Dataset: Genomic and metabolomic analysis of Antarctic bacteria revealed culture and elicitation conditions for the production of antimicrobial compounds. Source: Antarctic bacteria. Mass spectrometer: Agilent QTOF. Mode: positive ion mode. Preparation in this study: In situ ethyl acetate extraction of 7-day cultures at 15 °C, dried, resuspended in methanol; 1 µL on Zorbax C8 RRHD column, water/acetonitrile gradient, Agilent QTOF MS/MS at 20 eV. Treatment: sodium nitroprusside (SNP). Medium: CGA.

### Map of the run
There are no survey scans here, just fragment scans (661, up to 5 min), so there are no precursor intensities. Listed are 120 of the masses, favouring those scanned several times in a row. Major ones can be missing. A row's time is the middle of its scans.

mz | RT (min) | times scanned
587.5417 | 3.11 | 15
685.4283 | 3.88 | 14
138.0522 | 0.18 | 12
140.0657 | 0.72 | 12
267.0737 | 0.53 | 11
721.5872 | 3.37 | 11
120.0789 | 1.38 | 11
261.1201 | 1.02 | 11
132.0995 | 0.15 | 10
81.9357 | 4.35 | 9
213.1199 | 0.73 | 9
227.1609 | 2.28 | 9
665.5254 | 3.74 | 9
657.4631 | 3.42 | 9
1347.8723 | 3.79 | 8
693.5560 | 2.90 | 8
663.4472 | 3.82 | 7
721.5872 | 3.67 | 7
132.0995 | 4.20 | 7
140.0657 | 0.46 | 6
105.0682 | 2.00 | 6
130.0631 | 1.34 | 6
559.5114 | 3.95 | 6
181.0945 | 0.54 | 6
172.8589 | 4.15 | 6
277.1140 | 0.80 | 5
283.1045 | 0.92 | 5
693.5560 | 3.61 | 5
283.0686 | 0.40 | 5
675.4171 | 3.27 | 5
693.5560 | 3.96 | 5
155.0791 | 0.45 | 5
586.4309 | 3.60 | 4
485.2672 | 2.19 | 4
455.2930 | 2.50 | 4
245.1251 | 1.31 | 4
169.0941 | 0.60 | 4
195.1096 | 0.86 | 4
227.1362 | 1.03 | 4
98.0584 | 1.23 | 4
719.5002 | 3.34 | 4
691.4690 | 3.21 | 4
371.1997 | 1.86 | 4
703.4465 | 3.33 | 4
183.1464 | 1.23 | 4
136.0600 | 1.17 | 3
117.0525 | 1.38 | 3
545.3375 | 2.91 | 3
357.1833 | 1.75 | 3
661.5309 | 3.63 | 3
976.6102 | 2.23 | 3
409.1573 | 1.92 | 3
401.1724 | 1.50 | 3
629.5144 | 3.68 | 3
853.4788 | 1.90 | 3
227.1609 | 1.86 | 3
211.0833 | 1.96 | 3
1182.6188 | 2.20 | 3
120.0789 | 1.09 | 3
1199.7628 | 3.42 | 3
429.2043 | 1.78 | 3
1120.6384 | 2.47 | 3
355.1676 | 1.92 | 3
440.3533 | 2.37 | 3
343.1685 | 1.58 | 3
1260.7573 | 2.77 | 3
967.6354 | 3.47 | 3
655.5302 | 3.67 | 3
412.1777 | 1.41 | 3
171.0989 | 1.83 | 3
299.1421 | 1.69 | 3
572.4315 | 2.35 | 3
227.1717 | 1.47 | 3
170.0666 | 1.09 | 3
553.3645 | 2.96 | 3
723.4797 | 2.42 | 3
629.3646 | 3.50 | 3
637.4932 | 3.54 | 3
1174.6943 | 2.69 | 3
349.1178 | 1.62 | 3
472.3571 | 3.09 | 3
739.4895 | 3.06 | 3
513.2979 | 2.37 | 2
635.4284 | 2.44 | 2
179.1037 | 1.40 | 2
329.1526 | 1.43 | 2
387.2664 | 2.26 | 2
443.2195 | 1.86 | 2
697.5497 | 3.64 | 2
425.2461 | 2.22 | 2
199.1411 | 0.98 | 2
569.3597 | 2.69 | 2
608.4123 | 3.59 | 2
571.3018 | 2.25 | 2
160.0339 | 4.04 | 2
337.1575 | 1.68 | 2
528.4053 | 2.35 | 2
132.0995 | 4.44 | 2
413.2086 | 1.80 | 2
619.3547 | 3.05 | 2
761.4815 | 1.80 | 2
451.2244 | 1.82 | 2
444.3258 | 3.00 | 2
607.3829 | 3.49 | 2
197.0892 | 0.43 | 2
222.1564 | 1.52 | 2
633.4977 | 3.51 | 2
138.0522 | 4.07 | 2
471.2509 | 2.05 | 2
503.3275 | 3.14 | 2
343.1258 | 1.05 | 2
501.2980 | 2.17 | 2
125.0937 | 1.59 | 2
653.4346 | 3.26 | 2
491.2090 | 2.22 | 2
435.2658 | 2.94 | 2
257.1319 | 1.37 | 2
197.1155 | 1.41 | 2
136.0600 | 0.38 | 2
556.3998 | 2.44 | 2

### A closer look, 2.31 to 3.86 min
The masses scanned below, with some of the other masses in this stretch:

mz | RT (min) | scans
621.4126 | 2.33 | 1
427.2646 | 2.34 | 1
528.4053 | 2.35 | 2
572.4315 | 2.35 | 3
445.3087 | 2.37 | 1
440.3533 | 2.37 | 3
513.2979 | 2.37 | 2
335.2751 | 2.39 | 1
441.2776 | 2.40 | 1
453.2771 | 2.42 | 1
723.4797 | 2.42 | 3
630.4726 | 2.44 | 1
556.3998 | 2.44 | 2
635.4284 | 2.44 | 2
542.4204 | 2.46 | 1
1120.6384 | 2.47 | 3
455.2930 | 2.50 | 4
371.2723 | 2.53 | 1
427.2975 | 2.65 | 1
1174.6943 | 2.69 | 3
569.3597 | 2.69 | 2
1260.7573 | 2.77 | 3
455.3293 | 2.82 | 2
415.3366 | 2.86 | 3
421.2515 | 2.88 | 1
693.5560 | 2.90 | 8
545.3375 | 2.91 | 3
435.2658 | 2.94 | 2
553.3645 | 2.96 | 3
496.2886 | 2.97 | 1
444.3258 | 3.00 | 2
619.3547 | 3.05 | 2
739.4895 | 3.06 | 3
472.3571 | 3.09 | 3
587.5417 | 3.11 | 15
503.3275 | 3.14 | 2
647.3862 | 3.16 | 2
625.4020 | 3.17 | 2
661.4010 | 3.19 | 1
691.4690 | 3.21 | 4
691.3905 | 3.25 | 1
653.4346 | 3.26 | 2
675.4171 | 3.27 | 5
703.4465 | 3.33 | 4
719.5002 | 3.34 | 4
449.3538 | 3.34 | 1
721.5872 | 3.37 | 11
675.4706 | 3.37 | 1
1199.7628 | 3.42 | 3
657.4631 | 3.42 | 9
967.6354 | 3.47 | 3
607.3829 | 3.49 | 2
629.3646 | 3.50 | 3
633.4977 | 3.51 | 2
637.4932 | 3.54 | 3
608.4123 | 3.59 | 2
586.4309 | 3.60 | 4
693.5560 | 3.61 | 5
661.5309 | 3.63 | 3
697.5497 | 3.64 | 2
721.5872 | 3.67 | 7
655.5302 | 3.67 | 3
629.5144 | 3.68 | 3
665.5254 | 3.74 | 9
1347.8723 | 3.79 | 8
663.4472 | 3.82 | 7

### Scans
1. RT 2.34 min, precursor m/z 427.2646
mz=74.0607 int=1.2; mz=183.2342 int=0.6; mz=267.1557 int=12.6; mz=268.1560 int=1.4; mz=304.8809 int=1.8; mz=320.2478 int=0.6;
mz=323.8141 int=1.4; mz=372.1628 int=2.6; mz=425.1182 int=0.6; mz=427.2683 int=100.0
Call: Best ion formula, uncertain: C21H40NaO7+. A better scan would help confirm this.
Peak formulas, by exact mass: m/z 267.1557 C13H24NaO4+ | m/z 427.2683 C21H40NaO7+ precursor

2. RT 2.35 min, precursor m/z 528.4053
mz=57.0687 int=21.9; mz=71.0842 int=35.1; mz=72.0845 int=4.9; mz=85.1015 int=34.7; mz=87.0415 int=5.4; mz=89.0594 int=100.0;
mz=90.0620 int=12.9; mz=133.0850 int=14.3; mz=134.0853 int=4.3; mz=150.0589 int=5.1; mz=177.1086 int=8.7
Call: [M+NH4]+ of C26H54O9; a weak lead is CCCCCCCCCCOCCOCCOCCOCCOCCOCCOCCOCCO or something close to it. Class: Organooxygen compounds.
Peak formulas, by exact mass: m/z 57.0687 C4H9+ | m/z 71.0842 C5H11+ | m/z 85.1015 C6H13+ | m/z 89.0594 C4H9O2+ | m/z 133.0850 C6H13O3+

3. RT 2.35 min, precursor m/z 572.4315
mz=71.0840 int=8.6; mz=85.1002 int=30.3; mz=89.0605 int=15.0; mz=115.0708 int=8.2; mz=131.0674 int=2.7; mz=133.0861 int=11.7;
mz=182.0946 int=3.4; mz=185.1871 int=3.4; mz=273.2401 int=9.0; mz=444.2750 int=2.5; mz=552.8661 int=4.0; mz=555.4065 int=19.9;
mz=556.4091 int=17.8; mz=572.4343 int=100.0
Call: Best ion formula, uncertain: C28H62NO10+. Class: Organooxygen compounds.
Peak formulas, by exact mass: m/z 71.0840 C5H11+ | m/z 85.1002 C6H13+ | m/z 89.0605 C4H9O2+ | m/z 133.0861 C6H13O3+ | m/z 182.0946 C13H12N+ | m/z 273.2401 C16H33O3+ | m/z 444.2750 C19H42NO10+ | m/z 555.4065 C28H59O10+ loss of NH3 | m/z 556.4091 C27H58NO10+ loss of CH4 | m/z 572.4343 C28H62NO10+ precursor

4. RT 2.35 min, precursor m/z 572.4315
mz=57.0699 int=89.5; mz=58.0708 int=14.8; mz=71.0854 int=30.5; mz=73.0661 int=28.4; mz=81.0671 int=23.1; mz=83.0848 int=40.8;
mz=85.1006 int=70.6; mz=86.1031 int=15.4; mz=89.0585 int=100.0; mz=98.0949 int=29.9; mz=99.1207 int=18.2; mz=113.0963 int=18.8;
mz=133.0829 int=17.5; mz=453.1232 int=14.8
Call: Ion formula C28H62NO10+; adduct and structure open. Class: Organooxygen compounds.
Peak formulas, by exact mass: m/z 57.0699 C4H9+ | m/z 71.0854 C5H11+ | m/z 73.0661 C4H9O+ | m/z 83.0848 C6H11+ | m/z 85.1006 C6H13+ | m/z 89.0585 C4H9O2+ | m/z 113.0963 C7H13O+

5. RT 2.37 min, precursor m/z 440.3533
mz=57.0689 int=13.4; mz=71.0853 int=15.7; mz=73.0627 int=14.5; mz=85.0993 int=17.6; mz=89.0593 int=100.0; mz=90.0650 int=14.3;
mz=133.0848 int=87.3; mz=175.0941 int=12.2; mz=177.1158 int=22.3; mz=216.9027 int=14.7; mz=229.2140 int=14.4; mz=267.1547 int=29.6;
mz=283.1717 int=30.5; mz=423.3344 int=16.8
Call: Ion formula C22H50NO7+; adduct and structure open. Class: Organooxygen compounds.
Peak formulas, by exact mass: m/z 57.0689 C4H9+ | m/z 71.0853 C5H11+ | m/z 85.0993 C6H13+ | m/z 89.0593 C4H9O2+ | m/z 133.0848 C6H13O3+ | m/z 175.0941 C8H15O4+ | m/z 229.2140 C14H29O2+ | m/z 283.1717 C12H27O7+ | m/z 423.3344 C22H47O7+ loss of NH3

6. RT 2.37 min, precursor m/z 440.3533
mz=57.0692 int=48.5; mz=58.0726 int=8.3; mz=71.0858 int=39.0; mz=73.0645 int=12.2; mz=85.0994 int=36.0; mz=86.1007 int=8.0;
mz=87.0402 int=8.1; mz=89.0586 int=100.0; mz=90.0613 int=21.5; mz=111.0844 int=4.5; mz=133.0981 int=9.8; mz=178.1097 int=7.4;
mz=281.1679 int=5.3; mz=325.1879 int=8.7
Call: [M+NH4]+ of C22H46O7; a weak lead is CCCCCCCCCCOCCOCCOCCOCCOCCOCCO or something close to it. Class: Organooxygen compounds.
Peak formulas, by exact mass: m/z 57.0692 C4H9+ | m/z 71.0858 C5H11+ | m/z 73.0645 C4H9O+ | m/z 85.0994 C6H13+ | m/z 89.0586 C4H9O2+

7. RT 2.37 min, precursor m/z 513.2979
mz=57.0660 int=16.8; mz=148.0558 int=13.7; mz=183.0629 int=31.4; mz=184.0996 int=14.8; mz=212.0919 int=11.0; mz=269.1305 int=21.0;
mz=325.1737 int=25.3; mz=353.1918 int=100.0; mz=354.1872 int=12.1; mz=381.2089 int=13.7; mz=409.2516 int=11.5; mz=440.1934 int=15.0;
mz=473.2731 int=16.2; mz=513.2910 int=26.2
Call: Best ion formula, uncertain: C25H46NaO9+. A better scan would help confirm this.
Peak formulas, by exact mass: m/z 353.1918 C17H30NaO6+ | m/z 381.2089 C17H33O9+ | m/z 409.2516 C21H38NaO6+
Possible structures for C25H46O9 [M+Na]+ (probability): CCCCCCCC(CC(=O)O)OC(=O)CC(CCCCCC)OC1OC(C)C(O)C(O)C1O (15%) | other (85%)

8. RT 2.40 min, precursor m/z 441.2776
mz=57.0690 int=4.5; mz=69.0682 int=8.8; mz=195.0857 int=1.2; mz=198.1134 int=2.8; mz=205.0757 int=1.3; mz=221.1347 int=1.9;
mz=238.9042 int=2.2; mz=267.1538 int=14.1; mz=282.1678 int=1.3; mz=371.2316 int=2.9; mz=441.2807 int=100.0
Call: Low-mass fragments fit 69.0682 C5H9+, 57.0690 C4H9+.

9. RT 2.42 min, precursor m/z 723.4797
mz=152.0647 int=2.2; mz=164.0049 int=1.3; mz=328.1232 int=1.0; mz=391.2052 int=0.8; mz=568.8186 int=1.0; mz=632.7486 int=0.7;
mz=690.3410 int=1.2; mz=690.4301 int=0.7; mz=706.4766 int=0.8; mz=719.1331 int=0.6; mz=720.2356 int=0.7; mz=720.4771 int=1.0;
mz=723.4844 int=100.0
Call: Best ion formula, uncertain: C35H72NaO13+. Another ion of the same compound would help confirm this.

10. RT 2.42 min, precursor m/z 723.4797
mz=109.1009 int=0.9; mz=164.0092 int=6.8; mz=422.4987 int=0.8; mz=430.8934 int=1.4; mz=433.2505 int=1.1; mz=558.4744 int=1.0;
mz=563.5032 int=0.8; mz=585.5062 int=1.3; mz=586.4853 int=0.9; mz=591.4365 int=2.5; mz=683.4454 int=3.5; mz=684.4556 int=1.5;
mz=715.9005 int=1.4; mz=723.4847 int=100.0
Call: Best ion formula, uncertain: C35H72NaO13+. Another ion of the same compound would help confirm this.

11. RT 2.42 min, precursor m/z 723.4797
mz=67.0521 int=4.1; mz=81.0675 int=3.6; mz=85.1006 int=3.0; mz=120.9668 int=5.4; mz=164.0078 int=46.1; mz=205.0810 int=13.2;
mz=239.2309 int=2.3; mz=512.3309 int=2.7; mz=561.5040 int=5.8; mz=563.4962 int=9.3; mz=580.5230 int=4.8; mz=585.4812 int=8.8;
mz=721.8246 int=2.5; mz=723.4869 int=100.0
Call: C35H72NaO13+; most likely C35H72O13 as [M+Na]+. No structure assigned. Class: Organooxygen compounds. Another ion of the same compound would help confirm this.
Peak formulas, by exact mass: m/z 85.1006 C6H13+ | m/z 561.5040 C33H69O6+ | m/z 723.4869 C35H72NaO13+ precursor

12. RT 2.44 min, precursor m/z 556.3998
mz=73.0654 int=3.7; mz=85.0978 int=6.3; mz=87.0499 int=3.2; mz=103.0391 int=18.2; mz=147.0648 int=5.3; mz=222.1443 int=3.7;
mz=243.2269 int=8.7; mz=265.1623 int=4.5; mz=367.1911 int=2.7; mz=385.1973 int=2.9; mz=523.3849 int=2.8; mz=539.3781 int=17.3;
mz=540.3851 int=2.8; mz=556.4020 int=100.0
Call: [M+NH4]+ of C27H54O10; probably CCCCCCCCCCCOCCOCCOCCOCCOCCOCCOCCOCC(=O)O or a near isomer. Class: Carboxylic acids and derivatives. A better scan would help confirm this.
Peak formulas, by exact mass: m/z 73.0654 C4H9O+ | m/z 103.0391 C4H7O3+ | m/z 147.0648 C6H11O4+ | m/z 265.1623 C12H25O6+ | m/z 539.3781 C27H55O10+ loss of NH3 | m/z 556.4020 C27H58NO10+ precursor

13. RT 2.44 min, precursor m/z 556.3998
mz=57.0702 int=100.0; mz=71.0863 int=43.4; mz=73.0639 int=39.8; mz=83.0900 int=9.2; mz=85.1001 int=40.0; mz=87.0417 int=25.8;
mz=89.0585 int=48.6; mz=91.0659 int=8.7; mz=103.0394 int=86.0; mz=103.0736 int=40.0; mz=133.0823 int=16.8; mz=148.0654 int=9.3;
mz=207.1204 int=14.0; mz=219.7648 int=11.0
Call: [M+NH4]+ of C27H54O10; probably CCCCCCCCCCCOCCOCCOCCOCCOCCOCCOCCOCC(=O)O or a near isomer. Class: Carboxylic acids and derivatives.
Peak formulas, by exact mass: m/z 57.0702 C4H9+ | m/z 71.0863 C5H11+ | m/z 73.0639 C4H9O+ | m/z 85.1001 C6H13+ | m/z 89.0585 C4H9O2+ | m/z 103.0394 C4H7O3+ | m/z 103.0736 C5H11O2+ | m/z 207.1204 C9H19O5+

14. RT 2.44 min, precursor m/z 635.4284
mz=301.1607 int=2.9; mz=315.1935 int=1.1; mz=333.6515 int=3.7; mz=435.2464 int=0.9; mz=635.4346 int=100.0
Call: Best ion formula, uncertain: C31H64NaO11+. Another ion of the same compound would help confirm this.

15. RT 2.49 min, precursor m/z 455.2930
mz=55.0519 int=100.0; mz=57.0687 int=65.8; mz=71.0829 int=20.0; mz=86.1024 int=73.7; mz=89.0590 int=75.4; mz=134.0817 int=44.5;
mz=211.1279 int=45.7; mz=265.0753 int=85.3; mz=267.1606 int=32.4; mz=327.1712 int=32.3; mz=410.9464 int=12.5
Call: Low-mass fragments fit 89.0590 C4H9O2+, 57.0687 C4H9+.

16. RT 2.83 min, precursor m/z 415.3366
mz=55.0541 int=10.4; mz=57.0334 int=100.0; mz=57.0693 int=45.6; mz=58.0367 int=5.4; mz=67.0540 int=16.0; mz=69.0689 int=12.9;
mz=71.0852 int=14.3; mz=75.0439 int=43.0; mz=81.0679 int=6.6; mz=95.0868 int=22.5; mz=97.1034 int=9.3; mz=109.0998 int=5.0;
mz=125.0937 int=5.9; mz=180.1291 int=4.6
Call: C24H47O5+; most likely C24H46O5 as [M+H]+. No structure assigned. Class: Glycerolipids.
Peak formulas, by exact mass: m/z 55.0541 C4H7+ | m/z 57.0334 C3H5O+ | m/z 57.0693 C4H9+ | m/z 67.0540 C5H7+ | m/z 69.0689 C5H9+ | m/z 71.0852 C5H11+ | m/z 75.0439 C3H7O2+ | m/z 95.0868 C7H11+ | m/z 109.0998 C8H13+
Possible structures for C24H48O6 [M+H-H2O]+ (probability): 3-(2,3-Dihydroxypropoxy)-2-hydroxypropyl stearate, CCCCCCCCCCCCCCCCCC(=O)OCC(O)COCC(O)CO (11%) | [2-(2,3-dihydroxypropoxy)-3-hydroxypropyl] octadecanoate, CCCCCCCCCCCCCCCCCC(=O)OCC(CO)OCC(O)CO (3%) | other (86%)

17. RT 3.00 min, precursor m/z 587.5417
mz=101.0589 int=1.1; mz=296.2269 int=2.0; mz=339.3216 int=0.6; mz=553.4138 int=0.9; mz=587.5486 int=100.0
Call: Ion formula C36H72N2NaO2+; adduct and structure open. Another ion of the same compound would help confirm this.

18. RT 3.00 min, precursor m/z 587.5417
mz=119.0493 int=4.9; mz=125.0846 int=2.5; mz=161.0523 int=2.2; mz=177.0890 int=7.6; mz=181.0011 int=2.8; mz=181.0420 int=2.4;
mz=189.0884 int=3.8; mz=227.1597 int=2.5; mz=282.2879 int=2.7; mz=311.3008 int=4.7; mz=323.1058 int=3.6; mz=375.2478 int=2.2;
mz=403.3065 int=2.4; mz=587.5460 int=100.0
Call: Best ion formula, uncertain: C36H72N2NaO2+. Another ion of the same compound would help confirm this.

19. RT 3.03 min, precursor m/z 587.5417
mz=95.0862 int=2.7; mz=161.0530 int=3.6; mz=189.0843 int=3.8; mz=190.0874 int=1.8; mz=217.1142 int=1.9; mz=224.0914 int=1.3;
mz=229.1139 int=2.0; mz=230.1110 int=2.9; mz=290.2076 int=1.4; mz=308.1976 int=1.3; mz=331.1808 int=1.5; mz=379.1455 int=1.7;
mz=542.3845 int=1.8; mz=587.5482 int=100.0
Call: Ion formula C36H72N2NaO2+; adduct and structure open. Another ion of the same compound would help confirm this.

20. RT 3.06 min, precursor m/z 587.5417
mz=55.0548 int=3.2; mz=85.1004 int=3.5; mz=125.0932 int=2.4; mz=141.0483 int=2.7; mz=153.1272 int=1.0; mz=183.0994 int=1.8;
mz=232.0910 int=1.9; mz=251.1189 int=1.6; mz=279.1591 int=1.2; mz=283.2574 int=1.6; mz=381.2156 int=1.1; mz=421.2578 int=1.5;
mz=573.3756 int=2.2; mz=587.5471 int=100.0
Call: Best ion formula, uncertain: C36H72N2NaO2+. Another ion of the same compound would help confirm this.

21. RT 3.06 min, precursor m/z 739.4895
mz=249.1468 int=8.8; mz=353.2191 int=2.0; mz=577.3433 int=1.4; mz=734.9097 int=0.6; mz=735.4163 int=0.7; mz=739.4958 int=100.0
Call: Formula candidates: C41H72O9P+, score 0.14.

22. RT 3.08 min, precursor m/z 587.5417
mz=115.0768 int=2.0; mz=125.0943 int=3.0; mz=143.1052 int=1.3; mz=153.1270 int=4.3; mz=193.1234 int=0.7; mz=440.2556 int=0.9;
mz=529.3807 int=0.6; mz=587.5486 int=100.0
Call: C36H72N2NaO2+; most likely C36H72N2O2 as [M+Na]+. No structure assigned. Another ion of the same compound would help confirm this.
Peak formulas, by exact mass: m/z 143.1052 C8H15O2+ | m/z 153.1270 C10H17O+ | m/z 193.1234 C12H17O2+ | m/z 587.5486 C36H72N2NaO2+ precursor

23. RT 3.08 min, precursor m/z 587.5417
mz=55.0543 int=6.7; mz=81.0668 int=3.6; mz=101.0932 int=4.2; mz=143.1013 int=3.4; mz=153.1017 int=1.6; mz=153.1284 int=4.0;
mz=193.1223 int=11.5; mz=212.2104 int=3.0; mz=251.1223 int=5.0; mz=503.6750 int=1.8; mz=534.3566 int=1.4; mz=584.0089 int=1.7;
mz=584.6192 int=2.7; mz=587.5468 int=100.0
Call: C36H72N2NaO2+; most likely C36H72N2O2 as [M+Na]+. No structure assigned. Another ion of the same compound would help confirm this.
Peak formulas, by exact mass: m/z 55.0543 C4H7+ | m/z 153.1017 C8H13N2O+ | m/z 153.1284 C10H17O+ | m/z 193.1223 C12H17O2+ | m/z 587.5468 C36H72N2NaO2+ precursor

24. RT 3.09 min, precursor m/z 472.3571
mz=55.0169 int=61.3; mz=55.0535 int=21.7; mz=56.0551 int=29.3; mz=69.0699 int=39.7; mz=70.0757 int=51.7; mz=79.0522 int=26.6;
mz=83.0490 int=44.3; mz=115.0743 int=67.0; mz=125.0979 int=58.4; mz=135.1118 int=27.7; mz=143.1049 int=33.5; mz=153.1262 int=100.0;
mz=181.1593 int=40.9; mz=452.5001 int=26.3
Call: Low-mass fragments fit 69.0699 C5H9+, 55.0535 C4H7+, 55.0169 C3H3O+.

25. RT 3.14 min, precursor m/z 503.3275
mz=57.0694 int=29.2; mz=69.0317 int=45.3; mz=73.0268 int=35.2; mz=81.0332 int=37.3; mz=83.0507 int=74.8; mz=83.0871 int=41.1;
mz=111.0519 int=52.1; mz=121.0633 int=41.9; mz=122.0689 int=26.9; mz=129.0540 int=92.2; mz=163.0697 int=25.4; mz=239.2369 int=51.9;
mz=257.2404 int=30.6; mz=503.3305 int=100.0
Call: Low-mass fragments fit 73.0268 C3H5O2+, 57.0694 C4H9+.

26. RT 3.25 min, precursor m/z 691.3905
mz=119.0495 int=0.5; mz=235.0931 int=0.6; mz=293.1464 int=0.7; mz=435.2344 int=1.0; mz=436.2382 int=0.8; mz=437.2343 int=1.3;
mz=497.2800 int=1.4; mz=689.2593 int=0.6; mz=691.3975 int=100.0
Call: Best ion formula, uncertain: C40H60KO7+. Another ion of the same compound would help confirm this.
Peak formulas, by exact mass: m/z 119.0495 C8H7O+ | m/z 435.2344 C24H35O7+ | m/z 437.2343 C27H33O5+ | m/z 497.2800 C32H42KO2+ | m/z 691.3975 C40H60KO7+ precursor

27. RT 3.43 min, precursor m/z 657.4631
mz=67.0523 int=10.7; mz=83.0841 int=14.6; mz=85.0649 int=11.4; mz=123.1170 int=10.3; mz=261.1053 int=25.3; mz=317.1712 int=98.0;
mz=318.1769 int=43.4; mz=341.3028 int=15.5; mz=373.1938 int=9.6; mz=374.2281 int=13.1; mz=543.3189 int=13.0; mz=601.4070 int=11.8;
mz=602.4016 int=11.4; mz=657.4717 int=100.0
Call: Low-mass fragments fit 123.1170 C9H15+, 83.0841 C6H11+.

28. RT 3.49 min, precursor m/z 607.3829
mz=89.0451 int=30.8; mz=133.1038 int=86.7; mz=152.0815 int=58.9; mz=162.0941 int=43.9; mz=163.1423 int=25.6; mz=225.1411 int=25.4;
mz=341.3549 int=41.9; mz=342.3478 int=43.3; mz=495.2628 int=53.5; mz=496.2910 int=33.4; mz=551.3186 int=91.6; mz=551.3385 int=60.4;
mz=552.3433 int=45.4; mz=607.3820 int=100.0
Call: Precursor loses C4H8 to 551.3186. Low-mass fragments fit 163.1423 C7H19N2O2+.

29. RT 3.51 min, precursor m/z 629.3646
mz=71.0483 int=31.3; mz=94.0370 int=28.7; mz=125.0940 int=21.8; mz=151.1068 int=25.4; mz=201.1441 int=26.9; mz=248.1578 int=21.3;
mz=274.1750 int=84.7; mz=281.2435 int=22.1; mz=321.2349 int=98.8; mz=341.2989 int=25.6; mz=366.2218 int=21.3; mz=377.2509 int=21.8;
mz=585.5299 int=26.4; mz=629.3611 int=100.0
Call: No annotation.

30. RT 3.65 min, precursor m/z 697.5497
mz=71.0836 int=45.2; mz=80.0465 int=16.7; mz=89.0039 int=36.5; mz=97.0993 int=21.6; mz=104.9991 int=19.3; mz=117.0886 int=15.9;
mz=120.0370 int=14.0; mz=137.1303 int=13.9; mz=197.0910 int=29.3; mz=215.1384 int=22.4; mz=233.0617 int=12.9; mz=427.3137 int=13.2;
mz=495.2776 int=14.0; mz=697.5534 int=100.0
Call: Low-mass fragments fit 97.0993 C7H13+.

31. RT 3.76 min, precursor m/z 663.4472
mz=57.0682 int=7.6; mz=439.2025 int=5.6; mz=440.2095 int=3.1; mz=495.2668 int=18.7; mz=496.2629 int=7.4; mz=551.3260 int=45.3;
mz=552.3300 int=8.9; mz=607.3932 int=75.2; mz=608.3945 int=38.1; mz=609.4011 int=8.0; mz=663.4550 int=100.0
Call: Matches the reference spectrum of Tris(2,4-di-tert-butylphenyl)phosphate. Formula C42H63O4P, ion [M+H]+, structure CC(C)(C)c1ccc(OP(=O)(Oc2ccc(C(C)(C)C)cc2C(C)(C)C)Oc2ccc(C(C)(C)C)cc2C(C)(C)C)c(C(C)(C)C)c1. Compound class: Organic acids and derivatives / Organic phosphoric acids and derivatives.
Peak formulas, by exact mass: m/z 439.2025 C26H32O4P+ | m/z 495.2668 C30H40O4P+ | m/z 551.3260 C34H48O4P+ | m/z 607.3932 C38H56O4P+ loss of C4H8 | m/z 609.4011 C38H58O4P+ loss of C4H6 | m/z 663.4550 C42H64O4P+ precursor

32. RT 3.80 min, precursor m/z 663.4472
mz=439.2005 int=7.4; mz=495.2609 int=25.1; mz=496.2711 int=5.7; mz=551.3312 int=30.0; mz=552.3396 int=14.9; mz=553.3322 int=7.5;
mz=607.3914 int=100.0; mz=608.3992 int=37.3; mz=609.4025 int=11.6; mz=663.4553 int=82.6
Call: [M+H]+, C42H63O4P, CC(C)(C)c1ccc(OP(=O)(Oc2ccc(C(C)(C)C)cc2C(C)(C)C)Oc2ccc(C(C)(C)C)cc2C(C)(C)C)c(C(C)(C)C)c1, Tris(2,4-di-tert-butylphenyl)phosphate [level 2]. (Organic acids and derivatives / Organic phosphoric acids and derivatives).
Peak formulas, by exact mass: m/z 439.2005 C26H32O4P+ | m/z 551.3312 C34H48O4P+ | m/z 607.3914 C38H56O4P+ loss of C4H8 | m/z 663.4553 C42H64O4P+ precursor

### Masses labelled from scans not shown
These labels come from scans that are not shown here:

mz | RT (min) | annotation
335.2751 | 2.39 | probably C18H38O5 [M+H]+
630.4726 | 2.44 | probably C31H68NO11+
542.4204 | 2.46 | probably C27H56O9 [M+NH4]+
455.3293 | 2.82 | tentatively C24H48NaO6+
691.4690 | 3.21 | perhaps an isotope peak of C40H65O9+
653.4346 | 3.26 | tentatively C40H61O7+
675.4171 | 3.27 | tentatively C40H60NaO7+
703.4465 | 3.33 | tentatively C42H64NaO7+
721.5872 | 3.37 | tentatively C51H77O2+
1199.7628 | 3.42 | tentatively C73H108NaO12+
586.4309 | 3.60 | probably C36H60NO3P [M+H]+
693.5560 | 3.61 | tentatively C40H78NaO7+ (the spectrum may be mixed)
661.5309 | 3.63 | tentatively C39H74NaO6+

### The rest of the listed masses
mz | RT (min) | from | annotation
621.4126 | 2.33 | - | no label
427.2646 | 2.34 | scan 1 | tentatively C21H40NaO7+
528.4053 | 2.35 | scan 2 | tentatively CCCCCCCCCCOCCOCCOCCOCCOCCOCCOCCOCCO or an isomer, C26H54O9 [M+NH4]+, usually a lab contaminant
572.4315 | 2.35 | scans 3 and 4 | tentatively C28H62NO10+
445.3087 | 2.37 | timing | probably [M+Na]+ of the molecule that gives 440.3533 (tentatively CCCCCCCCCCOCCOCCOCCOCCOCCOCCO or an isomer), usually a lab contaminant
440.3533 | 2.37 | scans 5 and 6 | tentatively CCCCCCCCCCOCCOCCOCCOCCOCCOCCO or an isomer, C22H46O7 [M+NH4]+, usually a lab contaminant
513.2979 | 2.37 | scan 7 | tentatively C25H46NaO9+
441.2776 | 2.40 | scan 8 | no label
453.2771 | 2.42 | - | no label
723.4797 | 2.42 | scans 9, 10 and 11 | probably C35H72O13 [M+Na]+
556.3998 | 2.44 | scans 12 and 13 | likely CCCCCCCCCCCOCCOCCOCCOCCOCCOCCOCCOCC(=O)O or an isomer, C27H54O10 [M+NH4]+, usually a lab contaminant
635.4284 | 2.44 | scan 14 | tentatively C31H64NaO11+
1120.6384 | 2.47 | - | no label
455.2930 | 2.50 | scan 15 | no label
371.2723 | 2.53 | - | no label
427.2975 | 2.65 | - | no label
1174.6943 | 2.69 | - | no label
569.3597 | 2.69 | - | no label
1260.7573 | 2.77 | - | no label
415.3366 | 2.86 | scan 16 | probably C24H46O5 [M+H]+
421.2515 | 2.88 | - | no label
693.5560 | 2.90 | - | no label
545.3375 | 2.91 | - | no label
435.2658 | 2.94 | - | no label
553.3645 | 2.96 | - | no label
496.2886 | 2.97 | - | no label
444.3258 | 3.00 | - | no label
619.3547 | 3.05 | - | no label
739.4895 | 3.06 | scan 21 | no label
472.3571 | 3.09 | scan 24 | no label
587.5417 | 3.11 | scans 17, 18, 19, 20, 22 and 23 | probably C36H72N2O2 [M+Na]+
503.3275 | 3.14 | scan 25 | no label
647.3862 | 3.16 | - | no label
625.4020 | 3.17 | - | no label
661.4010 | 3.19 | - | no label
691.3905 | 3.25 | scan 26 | tentatively C40H60KO7+
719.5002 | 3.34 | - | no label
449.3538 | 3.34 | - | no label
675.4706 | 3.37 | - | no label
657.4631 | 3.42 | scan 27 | no label
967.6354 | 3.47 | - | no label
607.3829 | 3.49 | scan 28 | no label
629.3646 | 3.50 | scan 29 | no label
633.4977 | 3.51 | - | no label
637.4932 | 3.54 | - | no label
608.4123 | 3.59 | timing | probably [M+Na]+ of the molecule that gives 586.4309 (C36H60NO3P)
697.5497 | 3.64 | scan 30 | no label
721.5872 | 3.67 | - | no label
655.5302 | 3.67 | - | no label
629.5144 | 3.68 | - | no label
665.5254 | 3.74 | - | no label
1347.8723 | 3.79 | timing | probably [2M+Na]+ of the molecule that gives 663.4472 (putatively Tris(2,4-di-tert-butylphenyl)phosphate), usually a lab contaminant
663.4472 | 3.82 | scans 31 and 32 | putatively Tris(2,4-di-tert-butylphenyl)phosphate, C42H63O4P [M+H]+, usually a lab contaminant

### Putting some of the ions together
- At 2.37 min, 2 masses probably come from one molecule, tentatively CCCCCCCCCCOCCOCCOCCOCCOCCOCCO or an isomer (C22H46O7), usually a lab contaminant: 440.3533 [M+NH4]+ and 445.3087 [M+Na]+.
- At 3.60 min, 2 masses probably come from one molecule, C36H60NO3P: 586.4309 [M+H]+ and 608.4123 [M+Na]+.
- At 3.82 min, 2 masses probably come from one molecule, putatively Tris(2,4-di-tert-butylphenyl)phosphate (C42H63O4P), usually a lab contaminant: 663.4472 [M+H]+ and 1347.8723 [2M+Na]+.